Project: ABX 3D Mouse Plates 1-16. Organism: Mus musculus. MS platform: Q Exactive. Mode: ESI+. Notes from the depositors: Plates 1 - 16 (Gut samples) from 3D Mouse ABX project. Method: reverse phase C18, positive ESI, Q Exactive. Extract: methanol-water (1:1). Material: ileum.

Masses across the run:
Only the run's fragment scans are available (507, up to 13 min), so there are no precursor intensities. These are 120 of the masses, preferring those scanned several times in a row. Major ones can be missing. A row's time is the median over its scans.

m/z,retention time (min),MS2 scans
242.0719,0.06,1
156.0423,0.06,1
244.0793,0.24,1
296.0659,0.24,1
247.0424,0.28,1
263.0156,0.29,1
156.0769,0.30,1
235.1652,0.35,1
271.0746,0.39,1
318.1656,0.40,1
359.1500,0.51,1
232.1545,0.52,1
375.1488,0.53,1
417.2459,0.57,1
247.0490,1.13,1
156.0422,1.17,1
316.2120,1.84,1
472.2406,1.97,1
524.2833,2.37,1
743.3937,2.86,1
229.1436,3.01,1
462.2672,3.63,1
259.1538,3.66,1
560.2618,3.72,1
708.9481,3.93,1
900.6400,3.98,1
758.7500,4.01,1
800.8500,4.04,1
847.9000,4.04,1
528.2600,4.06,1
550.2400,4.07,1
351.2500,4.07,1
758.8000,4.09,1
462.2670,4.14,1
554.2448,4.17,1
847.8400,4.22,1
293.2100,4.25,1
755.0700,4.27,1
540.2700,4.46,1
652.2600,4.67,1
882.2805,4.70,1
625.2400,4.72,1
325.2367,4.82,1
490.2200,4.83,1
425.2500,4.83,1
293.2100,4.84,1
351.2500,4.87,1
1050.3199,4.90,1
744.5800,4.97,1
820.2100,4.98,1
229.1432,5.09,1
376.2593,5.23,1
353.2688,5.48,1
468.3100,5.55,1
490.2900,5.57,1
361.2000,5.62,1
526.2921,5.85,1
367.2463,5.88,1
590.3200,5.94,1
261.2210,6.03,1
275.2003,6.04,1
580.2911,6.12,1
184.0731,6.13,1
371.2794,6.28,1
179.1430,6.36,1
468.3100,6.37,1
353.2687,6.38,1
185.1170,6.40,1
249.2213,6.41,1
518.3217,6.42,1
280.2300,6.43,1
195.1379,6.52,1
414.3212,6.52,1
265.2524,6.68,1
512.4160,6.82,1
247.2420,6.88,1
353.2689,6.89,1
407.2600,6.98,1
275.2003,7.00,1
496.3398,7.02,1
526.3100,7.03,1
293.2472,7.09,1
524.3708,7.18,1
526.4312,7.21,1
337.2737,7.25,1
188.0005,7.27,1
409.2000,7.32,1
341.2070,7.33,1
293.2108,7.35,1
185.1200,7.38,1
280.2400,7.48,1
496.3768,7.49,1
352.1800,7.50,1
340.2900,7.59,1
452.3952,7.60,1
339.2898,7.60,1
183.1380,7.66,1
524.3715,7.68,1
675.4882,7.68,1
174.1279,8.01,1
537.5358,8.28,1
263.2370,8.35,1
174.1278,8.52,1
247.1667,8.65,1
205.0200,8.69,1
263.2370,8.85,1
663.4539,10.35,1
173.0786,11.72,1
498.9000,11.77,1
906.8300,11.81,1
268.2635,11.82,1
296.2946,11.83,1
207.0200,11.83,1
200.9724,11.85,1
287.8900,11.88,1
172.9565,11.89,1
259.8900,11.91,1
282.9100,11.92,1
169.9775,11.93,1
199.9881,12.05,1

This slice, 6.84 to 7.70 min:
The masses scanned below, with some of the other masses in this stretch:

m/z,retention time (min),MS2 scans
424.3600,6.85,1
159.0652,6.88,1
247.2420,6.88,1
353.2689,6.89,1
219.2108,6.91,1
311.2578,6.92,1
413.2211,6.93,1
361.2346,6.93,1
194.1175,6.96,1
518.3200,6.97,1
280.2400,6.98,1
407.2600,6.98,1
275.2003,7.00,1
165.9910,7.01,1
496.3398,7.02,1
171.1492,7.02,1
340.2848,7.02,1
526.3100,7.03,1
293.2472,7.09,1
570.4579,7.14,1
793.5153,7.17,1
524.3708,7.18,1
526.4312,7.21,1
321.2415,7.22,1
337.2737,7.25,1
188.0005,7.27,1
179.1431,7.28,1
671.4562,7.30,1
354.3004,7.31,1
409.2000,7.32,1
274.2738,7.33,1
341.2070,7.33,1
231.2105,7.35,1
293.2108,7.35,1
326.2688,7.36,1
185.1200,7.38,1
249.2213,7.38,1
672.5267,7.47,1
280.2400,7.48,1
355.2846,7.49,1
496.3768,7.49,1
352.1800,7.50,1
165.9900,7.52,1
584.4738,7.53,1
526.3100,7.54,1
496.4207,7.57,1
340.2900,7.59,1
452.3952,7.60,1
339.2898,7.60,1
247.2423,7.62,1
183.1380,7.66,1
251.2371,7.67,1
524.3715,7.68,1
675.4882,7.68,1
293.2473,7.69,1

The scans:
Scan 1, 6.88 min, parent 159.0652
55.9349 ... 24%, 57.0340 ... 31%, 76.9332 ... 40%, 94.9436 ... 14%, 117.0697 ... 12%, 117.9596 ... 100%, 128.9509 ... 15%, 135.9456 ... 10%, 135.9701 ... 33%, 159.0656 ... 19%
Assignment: C7H11O4+; most likely C7H10O4 as [M+H]+. No structure assigned. Much of the strong signal is not assigned to this ion.

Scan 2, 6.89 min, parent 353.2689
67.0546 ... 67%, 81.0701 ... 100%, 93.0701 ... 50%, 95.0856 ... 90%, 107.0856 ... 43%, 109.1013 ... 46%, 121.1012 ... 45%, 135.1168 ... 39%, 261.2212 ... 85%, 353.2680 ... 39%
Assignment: A weak lead: MG 18:3, C21H36O4, [M+H]+.

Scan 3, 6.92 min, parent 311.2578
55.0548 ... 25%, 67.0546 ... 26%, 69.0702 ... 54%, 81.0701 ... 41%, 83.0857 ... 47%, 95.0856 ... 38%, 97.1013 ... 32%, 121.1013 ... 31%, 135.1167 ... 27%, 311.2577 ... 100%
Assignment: C19H35O3+; most likely C19H36O4 as [M+H-H2O]+. No structure assigned. Likely class: Glycerolipids.

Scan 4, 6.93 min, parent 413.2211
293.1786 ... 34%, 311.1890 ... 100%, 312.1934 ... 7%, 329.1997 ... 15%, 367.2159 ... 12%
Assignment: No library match. Candidate ion formulas, none certain: C19H33N4O4S+ 0.33. Mass differences fit CH2O2 to 367.2159.

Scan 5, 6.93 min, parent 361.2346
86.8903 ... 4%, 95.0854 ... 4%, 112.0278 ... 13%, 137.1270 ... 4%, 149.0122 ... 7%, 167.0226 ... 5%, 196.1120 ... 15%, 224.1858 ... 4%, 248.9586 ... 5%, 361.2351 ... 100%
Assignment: Ion formula probably C20H34NaO4+. This scan alone may not settle the call.

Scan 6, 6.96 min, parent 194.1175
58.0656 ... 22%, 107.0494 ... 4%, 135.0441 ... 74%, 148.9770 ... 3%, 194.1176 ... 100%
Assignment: [M]+ of C11H16NO2; best candidate, uncertain: (4-carboxyphenyl)methyl-trimethylazanium, C[N+](C)(C)Cc1ccc(C(=O)O)cc1.
Chance of each structure for C11H16NO2 [M]+:
- 58% (4-carboxyphenyl)methyl-trimethylazanium, C[N+](C)(C)Cc1ccc(C(=O)O)cc1
- 6% (3-carboxyphenyl)methyl-trimethylazanium, C[N+](C)(C)Cc1cccc(C(=O)O)c1
- 36% none of these

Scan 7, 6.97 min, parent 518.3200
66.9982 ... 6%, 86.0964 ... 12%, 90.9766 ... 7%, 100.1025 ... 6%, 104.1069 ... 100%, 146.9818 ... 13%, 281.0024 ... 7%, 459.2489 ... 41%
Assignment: Likely the lipid LPC 16:0 (C24H50NO7P, [M+Na]+).

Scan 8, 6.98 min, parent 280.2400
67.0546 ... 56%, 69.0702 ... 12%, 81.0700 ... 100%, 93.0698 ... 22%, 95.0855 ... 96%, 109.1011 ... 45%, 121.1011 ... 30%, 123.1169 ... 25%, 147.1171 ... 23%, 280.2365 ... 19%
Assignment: Ion formula probably C16H35KN+. This ion alone may not settle the call.

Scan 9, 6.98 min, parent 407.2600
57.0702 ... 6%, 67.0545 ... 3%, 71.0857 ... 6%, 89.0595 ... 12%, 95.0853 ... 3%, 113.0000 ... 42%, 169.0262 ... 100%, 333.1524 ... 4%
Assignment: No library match. No formula scored well. Small ions: 89.0595 C4H9O2+, 71.0857 C5H11+, 57.0702 C4H9+.

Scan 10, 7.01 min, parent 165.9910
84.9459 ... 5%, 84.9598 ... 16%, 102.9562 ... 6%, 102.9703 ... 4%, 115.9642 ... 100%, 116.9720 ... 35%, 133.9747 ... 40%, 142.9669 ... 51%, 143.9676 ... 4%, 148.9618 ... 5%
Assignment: Reads as inorganic or metal-containing ion.

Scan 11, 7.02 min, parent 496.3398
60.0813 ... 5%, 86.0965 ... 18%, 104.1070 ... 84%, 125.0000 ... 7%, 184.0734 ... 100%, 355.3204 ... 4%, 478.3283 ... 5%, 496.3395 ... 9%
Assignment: Appears at about the same time as scan 7, and together they fit one molecule, C24H50NO7P, as [M+Na]+ there and [M+H]+ here. Level 3: LPC 16:0 | C24H50NO7P | [M+H]+.

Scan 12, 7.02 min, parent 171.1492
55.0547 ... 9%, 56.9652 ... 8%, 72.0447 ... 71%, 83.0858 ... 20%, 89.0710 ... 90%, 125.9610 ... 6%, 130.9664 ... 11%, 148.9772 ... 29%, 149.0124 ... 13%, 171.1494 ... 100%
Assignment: [M+H]+ of C9H18N2O; best candidate, uncertain: 3-Cyclohexyl-1,1-dimethylurea, CN(C)C(=O)NC1CCCCC1.
Chance of each structure for C9H18N2O [M+H]+:
- 57% 3-Cyclohexyl-1,1-dimethylurea, CN(C)C(=O)NC1CCCCC1
- 43% none of these

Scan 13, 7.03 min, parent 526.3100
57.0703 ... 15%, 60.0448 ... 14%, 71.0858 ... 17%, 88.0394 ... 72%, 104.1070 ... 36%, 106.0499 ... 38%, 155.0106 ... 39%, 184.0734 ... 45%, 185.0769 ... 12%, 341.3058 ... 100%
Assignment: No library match. No formula scored well. Small ions: 106.0499 C3H8NO3+, 104.1070 C5H14NO+, 88.0394 C3H6NO2+, 71.0858 C5H11+, 57.0703 C4H9+. Commonly read as 104.1070 (choline), though other structures fit.

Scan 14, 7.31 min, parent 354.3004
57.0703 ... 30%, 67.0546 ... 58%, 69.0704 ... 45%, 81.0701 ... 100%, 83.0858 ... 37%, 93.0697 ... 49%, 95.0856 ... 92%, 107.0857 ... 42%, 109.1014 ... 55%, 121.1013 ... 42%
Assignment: Ion formula C21H40NO3+; adduct and structure open.

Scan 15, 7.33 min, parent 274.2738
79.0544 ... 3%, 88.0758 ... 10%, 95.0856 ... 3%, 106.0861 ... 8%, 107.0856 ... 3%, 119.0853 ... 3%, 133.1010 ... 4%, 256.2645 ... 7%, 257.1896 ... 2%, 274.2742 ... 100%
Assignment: Ion formula C16H36NO2+; adduct and structure open. Likely class: Fatty Acyls.

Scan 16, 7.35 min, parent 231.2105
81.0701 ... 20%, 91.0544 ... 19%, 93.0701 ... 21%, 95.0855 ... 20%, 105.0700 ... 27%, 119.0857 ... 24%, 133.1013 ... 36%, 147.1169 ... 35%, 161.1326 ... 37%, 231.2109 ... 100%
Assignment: Ion formula C17H27+; adduct and structure open.

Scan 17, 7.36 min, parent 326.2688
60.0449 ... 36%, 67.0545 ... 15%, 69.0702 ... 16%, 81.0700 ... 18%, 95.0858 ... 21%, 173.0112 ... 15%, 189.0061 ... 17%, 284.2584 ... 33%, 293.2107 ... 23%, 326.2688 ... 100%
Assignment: Ion formula C19H36NO3+; adduct and structure open.

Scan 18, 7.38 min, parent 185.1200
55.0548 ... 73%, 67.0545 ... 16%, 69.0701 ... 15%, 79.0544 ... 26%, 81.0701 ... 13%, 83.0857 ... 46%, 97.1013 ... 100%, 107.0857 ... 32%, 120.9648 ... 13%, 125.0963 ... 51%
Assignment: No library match. No formula scored well.

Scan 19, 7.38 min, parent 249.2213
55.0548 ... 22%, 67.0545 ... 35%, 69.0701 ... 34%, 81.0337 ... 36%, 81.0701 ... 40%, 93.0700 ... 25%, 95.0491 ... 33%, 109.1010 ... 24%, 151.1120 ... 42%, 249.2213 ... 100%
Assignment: Ion formula C17H29O+; adduct and structure open.

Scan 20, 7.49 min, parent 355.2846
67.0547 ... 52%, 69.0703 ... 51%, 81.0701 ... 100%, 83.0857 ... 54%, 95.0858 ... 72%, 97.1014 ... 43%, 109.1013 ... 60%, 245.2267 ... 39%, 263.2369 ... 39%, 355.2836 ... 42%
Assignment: Ion formula C21H39O4+; adduct and structure open.

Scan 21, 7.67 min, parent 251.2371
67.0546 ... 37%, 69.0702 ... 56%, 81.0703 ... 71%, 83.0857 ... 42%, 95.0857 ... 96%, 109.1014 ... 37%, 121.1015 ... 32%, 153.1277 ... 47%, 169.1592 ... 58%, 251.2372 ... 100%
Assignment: Ion formula C17H31O+; adduct and structure open.

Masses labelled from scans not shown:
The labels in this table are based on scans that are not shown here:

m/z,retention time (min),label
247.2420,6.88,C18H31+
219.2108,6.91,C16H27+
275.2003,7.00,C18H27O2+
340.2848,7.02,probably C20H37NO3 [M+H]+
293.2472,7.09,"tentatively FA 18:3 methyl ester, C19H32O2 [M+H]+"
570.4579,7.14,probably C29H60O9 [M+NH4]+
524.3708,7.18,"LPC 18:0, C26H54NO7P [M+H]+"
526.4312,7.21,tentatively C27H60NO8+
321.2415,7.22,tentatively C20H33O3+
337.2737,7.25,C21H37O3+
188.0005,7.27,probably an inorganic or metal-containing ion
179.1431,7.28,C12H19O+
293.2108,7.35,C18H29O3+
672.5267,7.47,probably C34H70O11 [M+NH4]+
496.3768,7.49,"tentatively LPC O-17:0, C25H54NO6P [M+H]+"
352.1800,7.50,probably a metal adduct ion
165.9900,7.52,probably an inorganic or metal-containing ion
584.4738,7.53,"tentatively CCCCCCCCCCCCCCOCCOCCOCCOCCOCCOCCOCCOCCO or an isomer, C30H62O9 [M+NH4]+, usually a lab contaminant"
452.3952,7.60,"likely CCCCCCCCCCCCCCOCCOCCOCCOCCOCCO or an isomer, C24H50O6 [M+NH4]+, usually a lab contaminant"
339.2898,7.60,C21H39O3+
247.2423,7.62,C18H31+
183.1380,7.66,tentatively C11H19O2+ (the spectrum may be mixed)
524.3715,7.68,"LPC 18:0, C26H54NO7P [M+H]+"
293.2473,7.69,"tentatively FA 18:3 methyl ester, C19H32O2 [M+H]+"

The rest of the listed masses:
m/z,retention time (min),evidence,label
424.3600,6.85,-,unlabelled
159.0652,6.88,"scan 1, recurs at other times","probably C7H10O4 [M+H]+ (the spectrum may be mixed) (perhaps background, or a peak's tail)"
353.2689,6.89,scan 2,"tentatively MG 18:3, C21H36O4 [M+H]+"
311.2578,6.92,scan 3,probably C19H36O4 [M+H-H2O]+
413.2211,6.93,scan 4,unlabelled
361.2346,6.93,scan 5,tentatively C20H34NaO4+
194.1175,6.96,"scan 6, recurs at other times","tentatively (4-carboxyphenyl)methyl-trimethylazanium, C11H16NO2 [M]+, usually a lab contaminant (perhaps background, or a peak's tail)"
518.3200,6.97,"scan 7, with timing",probably [M+Na]+ of the molecule that gives 496.3398 (LPC 16:0)
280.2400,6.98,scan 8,tentatively C16H35KN+
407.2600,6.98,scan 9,unlabelled
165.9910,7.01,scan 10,probably an inorganic or metal-containing ion
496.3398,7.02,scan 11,"LPC 16:0, C24H50NO7P [M+H]+"
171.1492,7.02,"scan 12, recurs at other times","tentatively 3-Cyclohexyl-1,1-dimethylurea, C9H18N2O [M+H]+ (perhaps background, or a peak's tail)"
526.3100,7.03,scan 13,unlabelled
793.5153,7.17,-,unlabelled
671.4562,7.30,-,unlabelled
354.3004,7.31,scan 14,C21H40NO3+
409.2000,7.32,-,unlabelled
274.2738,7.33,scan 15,C16H36NO2+
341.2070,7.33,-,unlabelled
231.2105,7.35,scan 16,C17H27+
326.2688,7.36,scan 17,C19H36NO3+
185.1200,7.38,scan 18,unlabelled
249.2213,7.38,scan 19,C17H29O+
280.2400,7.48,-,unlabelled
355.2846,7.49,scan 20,C21H39O4+
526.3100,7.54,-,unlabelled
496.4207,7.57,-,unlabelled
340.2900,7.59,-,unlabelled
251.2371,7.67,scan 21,C17H31O+
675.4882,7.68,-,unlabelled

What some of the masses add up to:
- At 7.02 min, 2 masses probably come from one molecule, LPC 16:0 (C24H50NO7P): 496.3398 [M+H]+ and 518.3200 [M+Na]+.